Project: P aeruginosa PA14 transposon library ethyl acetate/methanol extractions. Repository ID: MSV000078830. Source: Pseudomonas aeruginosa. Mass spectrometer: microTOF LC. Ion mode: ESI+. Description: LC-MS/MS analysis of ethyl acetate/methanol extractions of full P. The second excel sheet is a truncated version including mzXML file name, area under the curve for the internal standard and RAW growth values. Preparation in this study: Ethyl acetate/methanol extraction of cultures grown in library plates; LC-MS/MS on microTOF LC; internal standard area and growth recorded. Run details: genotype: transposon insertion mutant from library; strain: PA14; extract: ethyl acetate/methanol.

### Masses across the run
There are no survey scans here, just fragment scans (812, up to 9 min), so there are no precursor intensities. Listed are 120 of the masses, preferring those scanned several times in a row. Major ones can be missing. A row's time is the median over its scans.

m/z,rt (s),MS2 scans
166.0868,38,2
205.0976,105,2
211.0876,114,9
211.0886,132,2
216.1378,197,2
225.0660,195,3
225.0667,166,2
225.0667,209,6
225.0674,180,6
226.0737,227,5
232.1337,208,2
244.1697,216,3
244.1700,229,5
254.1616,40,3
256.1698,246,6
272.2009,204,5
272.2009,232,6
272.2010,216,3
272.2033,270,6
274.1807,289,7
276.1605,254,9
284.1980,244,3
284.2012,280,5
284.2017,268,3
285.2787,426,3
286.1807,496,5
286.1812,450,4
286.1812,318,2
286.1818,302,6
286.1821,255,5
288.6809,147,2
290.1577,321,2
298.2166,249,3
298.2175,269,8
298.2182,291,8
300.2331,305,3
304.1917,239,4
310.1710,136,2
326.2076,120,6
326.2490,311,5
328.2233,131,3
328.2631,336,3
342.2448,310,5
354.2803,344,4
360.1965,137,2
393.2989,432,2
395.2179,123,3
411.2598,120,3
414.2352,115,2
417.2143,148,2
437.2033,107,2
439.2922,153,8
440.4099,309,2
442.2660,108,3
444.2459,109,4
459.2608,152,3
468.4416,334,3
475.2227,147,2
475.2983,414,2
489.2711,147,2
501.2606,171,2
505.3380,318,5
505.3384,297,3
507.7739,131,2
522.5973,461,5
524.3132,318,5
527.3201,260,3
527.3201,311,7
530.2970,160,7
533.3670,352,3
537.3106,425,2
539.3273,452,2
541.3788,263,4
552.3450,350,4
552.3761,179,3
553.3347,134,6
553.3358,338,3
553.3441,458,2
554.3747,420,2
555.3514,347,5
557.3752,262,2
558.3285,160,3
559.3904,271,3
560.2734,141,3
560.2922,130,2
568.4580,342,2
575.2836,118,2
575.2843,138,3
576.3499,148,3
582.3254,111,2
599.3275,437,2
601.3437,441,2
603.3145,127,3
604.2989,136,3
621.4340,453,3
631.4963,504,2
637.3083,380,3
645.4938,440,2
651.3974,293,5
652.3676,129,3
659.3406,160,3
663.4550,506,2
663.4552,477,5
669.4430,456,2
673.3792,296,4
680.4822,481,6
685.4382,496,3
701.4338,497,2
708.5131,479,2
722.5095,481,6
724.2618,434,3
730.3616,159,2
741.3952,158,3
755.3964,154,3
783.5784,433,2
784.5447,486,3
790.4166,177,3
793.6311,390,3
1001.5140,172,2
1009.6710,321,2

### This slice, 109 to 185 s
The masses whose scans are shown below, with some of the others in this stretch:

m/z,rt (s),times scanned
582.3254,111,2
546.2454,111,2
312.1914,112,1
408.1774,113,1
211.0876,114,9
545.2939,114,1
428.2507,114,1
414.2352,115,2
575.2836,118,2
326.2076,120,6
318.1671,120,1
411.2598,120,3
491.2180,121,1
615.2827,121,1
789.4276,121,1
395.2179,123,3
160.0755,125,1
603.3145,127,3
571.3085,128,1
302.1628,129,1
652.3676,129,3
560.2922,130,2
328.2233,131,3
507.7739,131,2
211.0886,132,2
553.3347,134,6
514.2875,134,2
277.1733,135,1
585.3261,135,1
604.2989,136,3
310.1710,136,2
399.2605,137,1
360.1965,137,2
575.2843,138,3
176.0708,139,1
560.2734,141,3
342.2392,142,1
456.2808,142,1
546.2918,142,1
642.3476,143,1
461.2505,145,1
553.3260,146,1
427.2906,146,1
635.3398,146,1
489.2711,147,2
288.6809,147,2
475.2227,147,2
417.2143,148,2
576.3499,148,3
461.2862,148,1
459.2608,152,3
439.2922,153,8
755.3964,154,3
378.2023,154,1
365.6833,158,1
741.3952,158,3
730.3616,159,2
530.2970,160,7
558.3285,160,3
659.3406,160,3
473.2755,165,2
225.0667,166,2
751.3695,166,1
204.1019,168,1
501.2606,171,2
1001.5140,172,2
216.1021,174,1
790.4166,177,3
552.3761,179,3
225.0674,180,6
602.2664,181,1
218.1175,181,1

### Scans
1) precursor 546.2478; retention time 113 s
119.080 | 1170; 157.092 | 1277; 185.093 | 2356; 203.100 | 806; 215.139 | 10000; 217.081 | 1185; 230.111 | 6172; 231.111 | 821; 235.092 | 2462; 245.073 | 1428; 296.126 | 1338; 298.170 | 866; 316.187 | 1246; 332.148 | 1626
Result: Ion C22H36N5O11+, likely [M+H]+ of C22H35N5O11; structure open. Class: Polypeptides. This scan alone may not settle the call.
Candidates for C22H35N5O11 [M+H]+, with the chance of each:
- CC(C)C(NC(=O)C(N)CC(=O)O)C(=O)N1CCCC1C(=O)NC(CO)C(=O)NC(CCC(=O)O)C(=O)O (in silico) (0.19)
- none of these (0.81)
Peak formulas, by exact mass:
- 298.170 C9H24N5O6+
- 235.092 C8H15N2O6+
- 217.081 C8H13N2O5+
- 215.139 C10H19N2O3+
- 185.093 C8H13N2O3+

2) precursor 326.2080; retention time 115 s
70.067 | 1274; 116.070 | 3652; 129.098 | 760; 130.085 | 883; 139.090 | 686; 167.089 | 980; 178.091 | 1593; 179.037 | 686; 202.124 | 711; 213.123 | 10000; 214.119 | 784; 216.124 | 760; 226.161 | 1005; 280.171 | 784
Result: Ion C16H28N3O4+, likely [M+H]+ of C16H27N3O4; structure open.
Candidates for C16H27N3O4 [M+H]+, with the chance of each:
- Ile-Pro-Pro, CCC(C)C(N)C(=O)N1CCCC1C(=O)N1CCCC1C(=O)O (0.38)
- Leu-Pro-Pro, CC(C)CC(N)C(=O)N1CCCC1C(=O)N1CCCC1C(=O)O (0.32)
- none of these (0.30)
Peak formulas, by exact mass:
- 216.124 C10H18NO4+
- 214.119 C9H16N3O3+
- 213.123 C10H17N2O3+
- 202.124 C13H16NO+
- 130.085 C6H12NO2+
- 116.070 C5H10NO2+

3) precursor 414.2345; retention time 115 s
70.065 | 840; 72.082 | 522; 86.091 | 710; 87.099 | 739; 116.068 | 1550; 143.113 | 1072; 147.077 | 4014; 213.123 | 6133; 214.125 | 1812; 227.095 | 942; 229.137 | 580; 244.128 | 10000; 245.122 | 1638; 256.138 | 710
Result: Ion C18H32N5O6+, likely [M+H]+ of C18H31N5O6; structure open. Class: Polypeptides. This scan alone may not settle the call.
Peak formulas, by exact mass:
- 256.138 C10H18N5O3+
- 245.122 C9H17N4O4+
- 244.128 C10H18N3O4+
- 227.095 C12H11N4O+
- 213.123 C10H17N2O3+
- 147.077 C5H11N2O3+
- 72.082 C4H10N+
- 70.065 C4H8N+

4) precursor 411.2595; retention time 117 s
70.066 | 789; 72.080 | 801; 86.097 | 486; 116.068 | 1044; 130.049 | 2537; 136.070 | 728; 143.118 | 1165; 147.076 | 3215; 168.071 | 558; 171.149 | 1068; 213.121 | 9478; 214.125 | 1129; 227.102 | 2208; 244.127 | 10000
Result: Tentatively CC(C)C(N)C(=O)NC(C(=O)N1CCCC1C(=O)N1CCCC1C(=O)O)C(C)C or a related isomer (C20H34N4O5, [M+H]+).
Peak formulas, by exact mass:
- 244.127 C10H18N3O4+
- 227.102 C10H15N2O4+
- 213.121 C10H17N2O3+
- 171.149 C9H19N2O+
- 147.076 C5H11N2O3+
- 143.118 C7H15N2O+
- 136.070 C3H10N3O3+
- 130.049 C5H8NO3+
- 86.097 C5H12N+
- 72.080 C4H10N+
- 70.066 C4H8N+

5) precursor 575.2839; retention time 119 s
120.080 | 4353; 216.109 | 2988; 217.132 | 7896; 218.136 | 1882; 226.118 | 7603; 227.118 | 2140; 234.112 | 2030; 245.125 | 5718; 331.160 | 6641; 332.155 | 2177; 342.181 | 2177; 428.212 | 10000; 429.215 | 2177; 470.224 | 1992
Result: Best ion formula, uncertain: C27H39N6O8+.
Candidates for C27H38N6O8 [M+H]+, with the chance of each:
- NC(=O)CCC(NC(=O)C1CCCN1C(=O)C1CCCN1C(=O)C(N)Cc1ccccc1)C(=O)NC(CO)C(=O)O (0.19)
- none of these (0.81)
Peak formulas, by exact mass:
- 332.155 C12H22N5O6+
- 234.112 C13H16NO3+
- 227.118 C14H15N2O+
- 226.118 C10H16N3O3+
- 217.132 C13H17N2O+
- 216.109 C7H14N5O3+
- 120.080 C8H10N+

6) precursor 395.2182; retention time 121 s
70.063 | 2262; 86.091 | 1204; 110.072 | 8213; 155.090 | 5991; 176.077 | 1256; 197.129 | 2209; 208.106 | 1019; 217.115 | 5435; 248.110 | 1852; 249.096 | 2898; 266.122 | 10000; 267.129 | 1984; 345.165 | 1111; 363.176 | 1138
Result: By mass alone: 70.063 C4H8N+. Commonly read as 70.063 (proline immonium), though other structures fit. No confident formula. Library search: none.

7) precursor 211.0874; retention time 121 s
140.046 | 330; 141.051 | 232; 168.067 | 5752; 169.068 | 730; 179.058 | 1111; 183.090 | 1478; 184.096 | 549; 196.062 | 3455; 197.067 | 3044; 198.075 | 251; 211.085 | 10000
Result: Likely Pyocyanin, C[n+]1c2ccccc2nc2c([O-])cccc21 (C13H10N2O, [M+H]+).
Candidates for C13H10N2O [M+H]+, with the chance of each:
- Pyocyanin, C[n+]1c2ccccc2nc2c([O-])cccc21 (0.87)
- none of these (0.13)
Peak formulas, by exact mass:
- 211.085 precursor
- 183.090 C12H11N2+ (CO lost)
- 179.058 C12H7N2+ (CH4O lost)

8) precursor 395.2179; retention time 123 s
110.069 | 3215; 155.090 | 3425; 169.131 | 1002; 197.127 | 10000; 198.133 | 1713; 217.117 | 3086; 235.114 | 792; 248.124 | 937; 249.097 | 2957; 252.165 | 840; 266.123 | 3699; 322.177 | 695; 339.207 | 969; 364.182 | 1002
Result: No confident formula. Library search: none.

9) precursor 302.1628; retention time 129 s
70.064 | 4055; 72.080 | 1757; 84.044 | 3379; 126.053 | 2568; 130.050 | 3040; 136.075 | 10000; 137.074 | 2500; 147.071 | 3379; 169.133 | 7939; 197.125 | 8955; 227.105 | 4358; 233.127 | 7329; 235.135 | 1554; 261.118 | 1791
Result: By mass alone: 72.080 C4H10N+, 70.064 C4H8N+. Commonly read as 70.064 (proline immonium), though other structures fit. No confident formula. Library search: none.

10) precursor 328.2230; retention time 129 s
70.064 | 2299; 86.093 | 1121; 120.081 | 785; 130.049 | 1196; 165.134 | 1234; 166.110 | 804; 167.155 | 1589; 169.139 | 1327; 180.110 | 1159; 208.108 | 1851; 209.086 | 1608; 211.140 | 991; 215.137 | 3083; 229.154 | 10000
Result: Best ion formula, uncertain: C16H30N3O4+.
Candidates for C16H29N3O4 [M+H]+, with the chance of each:
- CCC(C)C(NC(=O)C1CCCN1C(=O)C(N)C(C)C)C(=O)O (0.19)
- Diprotin B, CC(C)CC(NC(=O)C1CCCN1C(=O)C(N)C(C)C)C(=O)O (0.16)
- Ile-Pro-Val, CCC(C)C(N)C(=O)N1CCCC1C(=O)NC(C(=O)O)C(C)C (0.07)
- none of these (0.58)
Peak formulas, by exact mass:
- 229.154 C11H21N2O3+ (C5H9NO lost)
- 215.137 C10H19N2O3+
- 167.155 C10H19N2+
- 130.049 C5H8NO3+
- 120.081 C8H10N+
- 70.064 C4H8N+

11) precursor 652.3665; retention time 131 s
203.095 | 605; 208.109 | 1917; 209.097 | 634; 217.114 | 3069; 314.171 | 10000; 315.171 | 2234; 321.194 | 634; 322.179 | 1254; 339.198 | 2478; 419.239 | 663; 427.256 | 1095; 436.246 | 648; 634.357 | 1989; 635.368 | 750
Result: Ion C30H50N7O9+, likely [M+H]+ of C30H49N7O9; structure open. Class: Polypeptides.
Candidates for C30H49N7O9 [M+H]+, with the chance of each:
- CC(C)CC(NC(=O)C1CCCN1C(=O)C(N)CCC(N)=O)C(=O)N1CCCC1C(=O)N1CCCC1C(=O)NC(C(=O)O)C(C)O (in silico) (0.08)
- CCC(C)C(NC(=O)C1CCCN1C(=O)C(N)CCC(N)=O)C(=O)N1CCCC1C(=O)N1CCCC1C(=O)NC(C(=O)O)C(C)O (in silico) (0.03)
- none of these (0.89)
Peak formulas, by exact mass:
- 634.357 C30H48N7O8+ (H2O lost)

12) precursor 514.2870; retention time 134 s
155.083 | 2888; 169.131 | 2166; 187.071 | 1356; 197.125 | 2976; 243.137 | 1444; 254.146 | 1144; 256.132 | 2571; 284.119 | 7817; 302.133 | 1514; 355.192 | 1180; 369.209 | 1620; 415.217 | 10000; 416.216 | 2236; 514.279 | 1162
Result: Ion C23H40N5O8+, likely [M+H]+ of C23H39N5O8; structure open. This scan alone may not settle the call.
Peak formulas, by exact mass:
- 514.279 precursor
- 415.217 C18H31N4O7+ (C5H9NO lost)
- 284.119 C7H18N5O7+
- 256.132 C16H18NO2+
- 243.137 C16H19O2+
- 197.125 C5H17N4O4+
- 187.071 C7H11N2O4+
- 155.083 C7H11N2O2+

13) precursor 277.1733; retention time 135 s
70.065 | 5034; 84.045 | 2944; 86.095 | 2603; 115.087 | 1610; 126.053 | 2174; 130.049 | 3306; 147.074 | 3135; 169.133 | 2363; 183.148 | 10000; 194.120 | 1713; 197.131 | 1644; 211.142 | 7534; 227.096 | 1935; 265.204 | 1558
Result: By mass alone: 115.087 C5H11N2O+, 86.095 C5H12N+, 84.045 C4H6NO+, 70.065 C4H8N+. Commonly read as 86.095 (leucine or isoleucine immonium), 84.045 (glutamate or glutamine fragment), 70.065 (proline immonium), though other structures fit. No confident formula. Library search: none.

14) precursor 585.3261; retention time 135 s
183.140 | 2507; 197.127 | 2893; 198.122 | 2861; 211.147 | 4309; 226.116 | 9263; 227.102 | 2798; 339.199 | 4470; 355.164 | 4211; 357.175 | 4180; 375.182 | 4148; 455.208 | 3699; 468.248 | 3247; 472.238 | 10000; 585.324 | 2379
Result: Best ion formula, uncertain: C26H45N6O9+.
Candidates for C26H44N6O9 [M+H]+, with the chance of each:
- CC(C)CC(N)C(=O)N1CCCC1C(=O)NC(CCC(N)=O)C(=O)NC(CCC(=O)O)C(=O)NC(C(=O)O)C(C)C (in silico) (0.05)
- CC(C)CC(NC(=O)C(CCC(N)=O)NC(=O)C1CCCN1C(=O)C(N)C(C)C)C(=O)NC(CCC(=O)O)C(=O)O (0.03)
- CC(C)CC(NC(=O)C(NC(=O)C1CCCN1C(=O)C(CCC(=O)O)NC(=O)C(N)CCC(N)=O)C(C)C)C(=O)O (0.03)
- none of these (0.89)
Peak formulas, by exact mass:
- 585.324 precursor
- 468.248 C21H34N5O7+
- 455.208 C20H31N4O8+
- 355.164 C15H23N4O6+
- 211.147 C16H19+
- 198.122 C9H16N3O2+
- 197.127 C10H17N2O2+

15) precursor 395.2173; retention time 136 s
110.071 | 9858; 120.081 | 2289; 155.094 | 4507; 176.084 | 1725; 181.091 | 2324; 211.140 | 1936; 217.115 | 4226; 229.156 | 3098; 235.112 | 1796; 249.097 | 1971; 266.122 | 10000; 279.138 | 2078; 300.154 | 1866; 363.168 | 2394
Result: No confident formula. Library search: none.

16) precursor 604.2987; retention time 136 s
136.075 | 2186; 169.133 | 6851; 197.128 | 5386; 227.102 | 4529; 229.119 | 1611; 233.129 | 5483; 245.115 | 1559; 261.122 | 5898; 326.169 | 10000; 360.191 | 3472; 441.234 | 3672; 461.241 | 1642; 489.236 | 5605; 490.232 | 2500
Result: [M+H]+ of C29H41N5O9; probably beta-casochemotide-1, CC(C)C(NC(=O)C1CCCN1C(=O)C(N)Cc1ccc(O)cc1)C(=O)NC(CCC(=O)O)C(=O)N1CCCC1C(=O)O or a near isomer. Class: Polypeptides.
Peak formulas, by exact mass:
- 489.236 C24H33N4O7+
- 261.122 C14H17N2O3+
- 233.129 C13H17N2O2+
- 229.119 C10H17N2O4+
- 227.102 C10H15N2O4+
- 197.128 C10H17N2O2+
- 169.133 C9H17N2O+
- 136.075 C8H10NO+

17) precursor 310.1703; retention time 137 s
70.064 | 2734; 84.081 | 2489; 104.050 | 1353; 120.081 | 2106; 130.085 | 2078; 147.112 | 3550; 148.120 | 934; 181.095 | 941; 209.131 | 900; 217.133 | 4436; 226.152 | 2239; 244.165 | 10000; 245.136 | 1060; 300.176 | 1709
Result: By mass alone: 84.081 C5H10N+, 70.064 C4H8N+. Commonly read as 84.081 (lysine or pipecolate immonium), 70.064 (proline immonium), though other structures fit. No confident formula. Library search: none.

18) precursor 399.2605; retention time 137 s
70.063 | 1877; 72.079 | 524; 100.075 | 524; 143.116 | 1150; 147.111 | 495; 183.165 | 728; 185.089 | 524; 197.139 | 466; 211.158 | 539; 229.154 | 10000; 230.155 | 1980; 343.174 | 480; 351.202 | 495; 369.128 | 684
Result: Ion C19H35N4O5+, likely [M+H]+ of C19H34N4O5; structure open.
Candidates for C19H34N4O5 [M+H]+, with the chance of each:
- CCC(C)C(NC(=O)C1CCCN1C(=O)C(NC(=O)C(C)N)C(C)C)C(=O)O (0.19)
- none of these (0.81)
Peak formulas, by exact mass:
- 351.202 C17H27N4O4+
- 229.154 C11H21N2O3+
- 197.139 C9H17N4O+
- 147.111 C6H15N2O2+
- 143.116 C7H15N2O+
- 100.075 C5H10NO+
- 72.079 C4H10N+
- 70.063 C4H8N+

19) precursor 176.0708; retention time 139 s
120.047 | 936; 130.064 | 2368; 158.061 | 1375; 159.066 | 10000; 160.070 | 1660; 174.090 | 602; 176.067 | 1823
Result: Ion C10H10NO2+, likely [M+H]+ of C10H9NO2; structure open. This scan alone may not settle the call.
Candidates for C10H9NO2 [M+H]+, with the chance of each:
- Cc1cc(O)c2ccccc2[n+]1[O-] (in silico) (0.16)
- none of these (0.84)
Peak formulas, by exact mass:
- 158.061 C10H8NO+ (H2O lost)
- 130.064 C9H8N+ (CH2O2 lost)

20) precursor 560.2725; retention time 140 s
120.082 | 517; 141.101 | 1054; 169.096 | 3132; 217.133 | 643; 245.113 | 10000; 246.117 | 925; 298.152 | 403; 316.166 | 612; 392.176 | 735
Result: [M+H]+ of C27H37N5O8; probably CC(N)C(=O)N1CCCC1C(=O)NC(Cc1ccccc1)C(=O)N1CCCC1C(=O)NC(CCC(=O)O)C(=O)O or a near isomer. Class: Polypeptides.
Peak formulas, by exact mass:
- 245.113 C10H17N2O5+
- 217.133 C13H17N2O+
- 169.096 C8H13N2O2+
- 141.101 C7H13N2O+
- 120.082 C8H10N+

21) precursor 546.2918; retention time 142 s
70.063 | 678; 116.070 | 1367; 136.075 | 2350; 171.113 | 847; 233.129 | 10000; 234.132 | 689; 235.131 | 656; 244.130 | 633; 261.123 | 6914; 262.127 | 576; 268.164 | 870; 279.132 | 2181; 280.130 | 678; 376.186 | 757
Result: Tentatively CC(N)C(=O)NC(C(=O)N1CCCC1C(=O)NC(Cc1ccc(O)cc1)C(=O)N1CCCC1C(=O)O)C(C)C or a related isomer (C27H39N5O7, [M+H]+).
Peak formulas, by exact mass:
- 261.123 C14H17N2O3+
- 233.129 C13H17N2O2+
- 171.113 C8H15N2O2+
- 136.075 C8H10NO+
- 116.070 C5H10NO2+

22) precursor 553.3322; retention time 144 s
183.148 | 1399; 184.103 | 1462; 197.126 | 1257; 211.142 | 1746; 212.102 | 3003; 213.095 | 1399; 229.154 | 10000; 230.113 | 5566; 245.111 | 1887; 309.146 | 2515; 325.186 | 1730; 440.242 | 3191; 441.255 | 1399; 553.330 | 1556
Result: Ion C26H45N6O7+, likely [M+H]+ of C26H44N6O7; structure open. This scan alone may not settle the call.
Peak formulas, by exact mass:
- 553.330 precursor
- 325.186 C15H25N4O4+
- 309.146 C15H21N2O5+
- 230.113 C9H16N3O4+
- 229.154 C11H21N2O3+
- 212.102 C9H14N3O3+
- 183.148 C10H19N2O+

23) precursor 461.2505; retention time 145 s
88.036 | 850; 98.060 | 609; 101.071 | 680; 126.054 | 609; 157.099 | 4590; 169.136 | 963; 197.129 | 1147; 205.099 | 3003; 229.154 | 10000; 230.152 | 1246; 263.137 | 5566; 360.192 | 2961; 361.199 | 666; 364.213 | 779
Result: By mass alone: 101.071 C4H9N2O+. Ranked ion formulas (unconfirmed): C21H37N2O9+, score 0.11. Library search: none.

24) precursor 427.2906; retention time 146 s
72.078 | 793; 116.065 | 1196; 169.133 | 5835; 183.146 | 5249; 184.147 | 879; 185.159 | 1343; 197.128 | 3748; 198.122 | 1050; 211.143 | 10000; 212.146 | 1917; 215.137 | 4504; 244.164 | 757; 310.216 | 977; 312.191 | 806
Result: Ion C21H39N4O5+, likely [M+H]+ of C21H38N4O5; structure open.
Candidates for C21H38N4O5 [M+H]+, with the chance of each:
- CC(C)CC(NC(=O)C(N)C(C)C)C(=O)N1CCCC1C(=O)NC(C(=O)O)C(C)C (0.23)
- CCC(C)C(NC(=O)C(N)C(C)C)C(=O)N1CCCC1C(=O)NC(C(=O)O)C(C)C (in silico) (0.09)
- none of these (0.68)
Peak formulas, by exact mass:
- 244.164 C11H22N3O3+
- 215.137 C10H19N2O3+
- 211.143 C11H19N2O2+
- 198.122 C9H16N3O2+
- 197.128 C10H17N2O2+
- 169.133 C9H17N2O+

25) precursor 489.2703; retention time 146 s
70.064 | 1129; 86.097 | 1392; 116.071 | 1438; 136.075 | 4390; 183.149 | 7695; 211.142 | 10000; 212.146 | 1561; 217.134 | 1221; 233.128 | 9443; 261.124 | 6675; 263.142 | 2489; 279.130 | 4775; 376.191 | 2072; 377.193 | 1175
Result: Tentatively CC(C)CC(N)C(=O)N1CCCC1C(=O)NC(Cc1ccc(O)cc1)C(=O)N1CCCC1C(=O)O or a related isomer (C25H36N4O6, [M+H]+).
Candidates for C25H36N4O6 [M+H]+, with the chance of each:
- CC(C)CC(N)C(=O)N1CCCC1C(=O)NC(Cc1ccc(O)cc1)C(=O)N1CCCC1C(=O)O (0.34)
- CCC(C)C(N)C(=O)N1CCCC1C(=O)NC(Cc1ccc(O)cc1)C(=O)N1CCCC1C(=O)O (in silico) (0.06)
- none of these (0.60)
Peak formulas, by exact mass:
- 376.191 C24H26NO3+
- 263.142 C19H19O+
- 233.128 C13H17N2O2+
- 217.134 C13H17N2O+
- 211.142 C11H19N2O2+
- 183.149 C10H19N2O+
- 136.075 C8H10NO+
- 116.071 C5H10NO2+
- 86.097 C5H12N+
- 70.064 C4H8N+

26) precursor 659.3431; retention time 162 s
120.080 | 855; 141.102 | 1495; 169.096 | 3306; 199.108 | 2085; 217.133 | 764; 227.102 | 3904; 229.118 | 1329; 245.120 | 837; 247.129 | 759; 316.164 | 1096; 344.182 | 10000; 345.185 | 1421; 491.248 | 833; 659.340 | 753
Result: Ion C32H47N6O9+, likely [M+H]+ of C32H46N6O9; structure open. Class: Carboxylic acids and derivatives.
Candidates for C32H46N6O9 [M+H]+, with the chance of each:
- CC(N)C(=O)N1CCCC1C(=O)NC(Cc1ccccc1)C(=O)N1CCCC1C(=O)NC(CCC(=O)O)C(=O)NC(C(=O)O)C(C)C (in silico) (0.23)
- none of these (0.77)
Peak formulas, by exact mass:
- 659.340 precursor
- 217.133 C13H17N2O+
- 199.108 C9H15N2O3+
- 169.096 C8H13N2O2+
- 141.102 C7H13N2O+
- 120.080 C8H10N+

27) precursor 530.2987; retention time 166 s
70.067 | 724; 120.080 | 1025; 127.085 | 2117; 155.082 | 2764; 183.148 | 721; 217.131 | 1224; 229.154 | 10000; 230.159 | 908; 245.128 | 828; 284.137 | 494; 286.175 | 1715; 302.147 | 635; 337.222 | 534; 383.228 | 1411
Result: Ion C27H40N5O6+, likely [M+H]+ of C27H39N5O6; structure open. Class: Polypeptides.
Peak formulas, by exact mass:
- 337.222 C17H29N4O3+
- 286.175 C13H24N3O4+
- 245.128 C14H17N2O2+
- 229.154 C11H21N2O3+
- 183.148 C10H19N2O+
- 155.082 C7H11N2O2+
- 120.080 C8H10N+

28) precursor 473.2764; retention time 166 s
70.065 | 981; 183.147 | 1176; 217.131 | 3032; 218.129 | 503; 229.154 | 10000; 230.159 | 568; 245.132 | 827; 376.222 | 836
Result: Ion C25H37N4O5+, likely [M+H]+ of C25H36N4O5; structure open. Class: Polypeptides.
Candidates for C25H36N4O5 [M+H]+, with the chance of each:
- CCC(C)C(NC(=O)C1CCCN1C(=O)C(Cc1ccccc1)NC(=O)C1CCCN1)C(=O)O (in silico) (0.19)
- CC(C)CC(NC(=O)C1CCCN1C(=O)C(Cc1ccccc1)NC(=O)C1CCCN1)C(=O)O (in silico) (0.03)
- none of these (0.78)
Peak formulas, by exact mass:
- 376.222 C20H30N3O4+ (C5H7NO lost)
- 245.132 C19H17+
- 229.154 C11H21N2O3+
- 183.147 C10H19N2O+
- 70.065 C4H8N+

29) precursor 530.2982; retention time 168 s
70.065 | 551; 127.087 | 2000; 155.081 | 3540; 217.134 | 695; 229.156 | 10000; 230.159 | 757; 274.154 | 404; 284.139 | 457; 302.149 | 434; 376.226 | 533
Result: Ion C27H40N5O6+, likely [M+H]+ of C27H39N5O6; structure open. Class: Polypeptides.
Candidates for C27H39N5O6 [M+H]+, with the chance of each:
- CCC(C)C(NC(=O)C1CCCN1C(=O)C(Cc1ccccc1)NC(=O)C1CCCN1C(=O)CN)C(=O)O (0.49)
- CC(C)CC(NC(=O)C1CCCN1C(=O)C(Cc1ccccc1)NC(=O)C1CCCN1C(=O)CN)C(=O)O (0.21)
- none of these (0.30)
Peak formulas, by exact mass:
- 302.149 C16H20N3O3+
- 274.154 C15H20N3O2+
- 217.134 C13H17N2O+
- 155.081 C7H11N2O2+
- 127.087 C6H11N2O+
- 70.065 C4H8N+

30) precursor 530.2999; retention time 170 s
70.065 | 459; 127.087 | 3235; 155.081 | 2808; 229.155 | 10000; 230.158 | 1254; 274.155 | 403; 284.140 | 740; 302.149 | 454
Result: Ion C27H40N5O6+, likely [M+H]+ of C27H39N5O6; structure open. Class: Polypeptides.
Candidates for C27H39N5O6 [M+H]+, with the chance of each:
- CCC(C)C(NC(=O)C1CCCN1C(=O)C(Cc1ccccc1)NC(=O)C1CCCN1C(=O)CN)C(=O)O (0.49)
- CC(C)CC(NC(=O)C1CCCN1C(=O)C(Cc1ccccc1)NC(=O)C1CCCN1C(=O)CN)C(=O)O (0.21)
- none of these (0.30)
Peak formulas, by exact mass:
- 302.149 C16H20N3O3+
- 274.155 C15H20N3O2+
- 229.155 C11H21N2O3+
- 155.081 C7H11N2O2+
- 127.087 C6H11N2O+
- 70.065 C4H8N+

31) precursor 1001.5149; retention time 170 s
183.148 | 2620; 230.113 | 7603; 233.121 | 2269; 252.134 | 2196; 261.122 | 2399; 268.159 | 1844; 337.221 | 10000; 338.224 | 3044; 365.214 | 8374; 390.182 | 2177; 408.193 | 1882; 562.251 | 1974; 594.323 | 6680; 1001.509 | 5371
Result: Ion C50H69N10O12+, likely [M+H]+ of C50H68N10O12; structure open.
Candidates for C50H68N10O12 [M+H]+, with the chance of each:
- CCC(C)C(NC(=O)C1CCCN1C(=O)CNC(=O)C1CCCN1C(=O)C(Cc1ccccc1)NC(=O)C1CCCN1C(=O)C(N)Cc1ccc(O)cc1)C(=O)N1CCCC1C(=O)NC(CC(N)=O)C(=O)O (0.48)
- none of these (0.52)
Peak formulas, by exact mass:
- 1001.509 precursor
- 252.134 C12H18N3O3+
- 183.148 C10H19N2O+

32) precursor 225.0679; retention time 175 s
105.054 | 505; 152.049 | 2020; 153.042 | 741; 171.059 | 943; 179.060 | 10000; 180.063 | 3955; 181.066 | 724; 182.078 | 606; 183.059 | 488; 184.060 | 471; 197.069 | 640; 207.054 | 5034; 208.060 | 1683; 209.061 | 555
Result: [M+H]+ of phenazine-1-carboxylic acid (C13H8N2O2); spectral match. O=C(O)c1cccc2nc3ccccc3nc12. Belongs to Organoheterocyclic compounds > Diazanaphthalenes.
Peak formulas, by exact mass:
- 207.054 C13H7N2O+ (H2O lost)
- 197.069 C12H9N2O+ (CO lost)
- 179.060 C12H7N2+ (CH2O2 lost)
- 152.049 C11H6N+ (C2H3NO2 lost)

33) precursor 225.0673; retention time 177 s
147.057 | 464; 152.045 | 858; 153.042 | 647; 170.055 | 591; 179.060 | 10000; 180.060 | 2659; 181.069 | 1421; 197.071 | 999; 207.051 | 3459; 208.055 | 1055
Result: phenazine-1-carboxylic acid, C13H8N2O2, [M+H]+, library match (level 2). SMILES c1ccc(C(=O)O)c2nc3ccccc3nc12. Compound class: Organoheterocyclic compounds > Diazanaphthalenes.
Peak formulas, by exact mass:
- 197.071 C12H9N2O+ (CO lost)
- 179.060 C12H7N2+ (CH2O2 lost)

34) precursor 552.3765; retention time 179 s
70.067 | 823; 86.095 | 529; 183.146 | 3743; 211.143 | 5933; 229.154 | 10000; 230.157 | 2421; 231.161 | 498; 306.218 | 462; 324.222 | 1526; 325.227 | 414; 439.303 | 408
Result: Ion C28H50N5O6+, likely [M+H]+ of C28H49N5O6; structure open.
Candidates for C28H49N5O6 [M+H]+, with the chance of each:
- CC(C)CC(N)C(=O)N1CCCC1C(=O)NC(CC(C)C)C(=O)N1CCCC1C(=O)NC(CC(C)C)C(=O)O (0.33)
- CCC(C)C(N)C(=O)N1CCCC1C(=O)NC(C(=O)N1CCCC1C(=O)NC(C(=O)O)C(C)CC)C(C)CC (in silico) (0.10)
- none of these (0.57)
Peak formulas, by exact mass:
- 324.222 C12H30N5O5+
- 306.218 C17H28N3O2+
- 229.154 C11H21N2O3+
- 211.143 C11H19N2O2+
- 86.095 C5H12N+
- 70.067 C4H8N+

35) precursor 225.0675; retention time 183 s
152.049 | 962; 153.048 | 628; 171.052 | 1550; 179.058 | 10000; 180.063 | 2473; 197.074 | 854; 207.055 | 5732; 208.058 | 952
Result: Neutral formula C13H8N2O2 ([M+H]+); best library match phenazine-1-carboxylic acid, SMILES O=C(O)c1cccc2nc3ccccc3nc12. (Organoheterocyclic compounds > Diazanaphthalenes).
Peak formulas, by exact mass:
- 207.055 C13H7N2O+ (H2O lost)
- 179.058 C12H7N2+ (CH2O2 lost)
- 152.049 C11H6N+ (C2H3NO2 lost)

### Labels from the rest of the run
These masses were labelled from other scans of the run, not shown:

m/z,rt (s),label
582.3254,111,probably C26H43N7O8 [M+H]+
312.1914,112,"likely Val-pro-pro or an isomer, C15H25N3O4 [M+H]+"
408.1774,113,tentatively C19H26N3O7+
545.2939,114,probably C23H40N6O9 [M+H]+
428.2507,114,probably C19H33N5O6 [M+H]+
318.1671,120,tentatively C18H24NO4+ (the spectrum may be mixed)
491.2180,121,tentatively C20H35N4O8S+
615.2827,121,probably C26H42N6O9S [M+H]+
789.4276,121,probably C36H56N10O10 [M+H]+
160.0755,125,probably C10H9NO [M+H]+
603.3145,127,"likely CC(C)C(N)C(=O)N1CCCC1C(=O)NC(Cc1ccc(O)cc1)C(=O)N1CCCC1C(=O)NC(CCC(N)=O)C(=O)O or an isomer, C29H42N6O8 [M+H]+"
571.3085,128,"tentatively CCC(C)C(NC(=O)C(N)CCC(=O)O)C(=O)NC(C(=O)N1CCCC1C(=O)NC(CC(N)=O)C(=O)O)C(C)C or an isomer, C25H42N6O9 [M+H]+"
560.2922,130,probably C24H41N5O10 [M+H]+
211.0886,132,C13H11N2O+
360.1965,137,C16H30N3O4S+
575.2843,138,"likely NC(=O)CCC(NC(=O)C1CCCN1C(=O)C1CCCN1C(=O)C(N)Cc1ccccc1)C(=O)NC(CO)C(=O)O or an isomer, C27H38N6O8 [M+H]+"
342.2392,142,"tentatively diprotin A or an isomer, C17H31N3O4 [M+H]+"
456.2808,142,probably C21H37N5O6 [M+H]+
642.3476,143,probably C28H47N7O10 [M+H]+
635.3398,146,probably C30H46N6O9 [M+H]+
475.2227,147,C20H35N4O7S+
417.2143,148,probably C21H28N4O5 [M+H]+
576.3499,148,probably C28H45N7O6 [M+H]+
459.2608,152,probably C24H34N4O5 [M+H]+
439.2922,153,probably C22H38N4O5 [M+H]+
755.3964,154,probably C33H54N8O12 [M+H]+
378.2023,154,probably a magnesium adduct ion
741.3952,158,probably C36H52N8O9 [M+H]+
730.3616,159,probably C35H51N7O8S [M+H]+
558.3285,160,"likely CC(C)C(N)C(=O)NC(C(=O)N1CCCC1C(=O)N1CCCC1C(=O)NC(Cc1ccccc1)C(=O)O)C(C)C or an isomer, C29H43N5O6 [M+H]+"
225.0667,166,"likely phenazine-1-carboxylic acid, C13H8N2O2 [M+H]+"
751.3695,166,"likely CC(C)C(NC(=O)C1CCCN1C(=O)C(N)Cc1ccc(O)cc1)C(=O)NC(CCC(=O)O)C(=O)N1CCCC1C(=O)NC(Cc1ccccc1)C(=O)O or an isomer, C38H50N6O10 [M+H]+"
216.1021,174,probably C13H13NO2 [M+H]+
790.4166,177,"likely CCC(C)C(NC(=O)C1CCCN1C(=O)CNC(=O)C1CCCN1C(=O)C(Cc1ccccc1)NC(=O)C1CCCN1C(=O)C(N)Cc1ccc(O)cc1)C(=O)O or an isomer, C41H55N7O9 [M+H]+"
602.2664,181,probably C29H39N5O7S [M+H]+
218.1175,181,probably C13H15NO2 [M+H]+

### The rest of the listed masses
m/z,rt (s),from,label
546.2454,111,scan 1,probably C22H35N5O11 [M+H]+
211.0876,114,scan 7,"likely Pyocyanin, C13H10N2O [M+H]+"
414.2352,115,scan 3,probably C18H31N5O6 [M+H]+
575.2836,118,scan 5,tentatively C27H39N6O8+
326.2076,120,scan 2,probably C16H27N3O4 [M+H]+
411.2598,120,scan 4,"tentatively CC(C)C(N)C(=O)NC(C(=O)N1CCCC1C(=O)N1CCCC1C(=O)O)C(C)C or an isomer, C20H34N4O5 [M+H]+"
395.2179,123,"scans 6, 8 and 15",unknown
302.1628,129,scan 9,unknown
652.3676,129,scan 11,probably C30H49N7O9 [M+H]+
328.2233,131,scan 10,tentatively C16H30N3O4+
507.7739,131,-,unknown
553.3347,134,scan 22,probably C26H44N6O7 [M+H]+
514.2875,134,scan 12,probably C23H39N5O8 [M+H]+
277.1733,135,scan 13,unknown
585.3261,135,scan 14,tentatively C26H45N6O9+
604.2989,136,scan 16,"likely beta-casochemotide-1 or an isomer, C29H41N5O9 [M+H]+"
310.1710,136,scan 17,unknown
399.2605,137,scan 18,probably C19H34N4O5 [M+H]+
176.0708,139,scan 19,probably C10H9NO2 [M+H]+
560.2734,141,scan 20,"likely CC(N)C(=O)N1CCCC1C(=O)NC(Cc1ccccc1)C(=O)N1CCCC1C(=O)NC(CCC(=O)O)C(=O)O or an isomer, C27H37N5O8 [M+H]+"
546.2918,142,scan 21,"tentatively CC(N)C(=O)NC(C(=O)N1CCCC1C(=O)NC(Cc1ccc(O)cc1)C(=O)N1CCCC1C(=O)O)C(C)C or an isomer, C27H39N5O7 [M+H]+"
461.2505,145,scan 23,unknown
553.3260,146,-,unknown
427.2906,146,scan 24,probably C21H38N4O5 [M+H]+
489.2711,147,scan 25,"tentatively CC(C)CC(N)C(=O)N1CCCC1C(=O)NC(Cc1ccc(O)cc1)C(=O)N1CCCC1C(=O)O or an isomer, C25H36N4O6 [M+H]+"
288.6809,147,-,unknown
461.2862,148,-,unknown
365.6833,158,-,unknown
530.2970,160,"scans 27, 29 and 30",probably C27H39N5O6 [M+H]+
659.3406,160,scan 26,probably C32H46N6O9 [M+H]+
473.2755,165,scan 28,probably C25H36N4O5 [M+H]+
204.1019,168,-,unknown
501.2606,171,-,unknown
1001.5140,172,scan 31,probably C50H68N10O12 [M+H]+
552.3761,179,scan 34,probably C28H49N5O6 [M+H]+
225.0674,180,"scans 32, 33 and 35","putatively phenazine-1-carboxylic acid, C13H8N2O2 [M+H]+"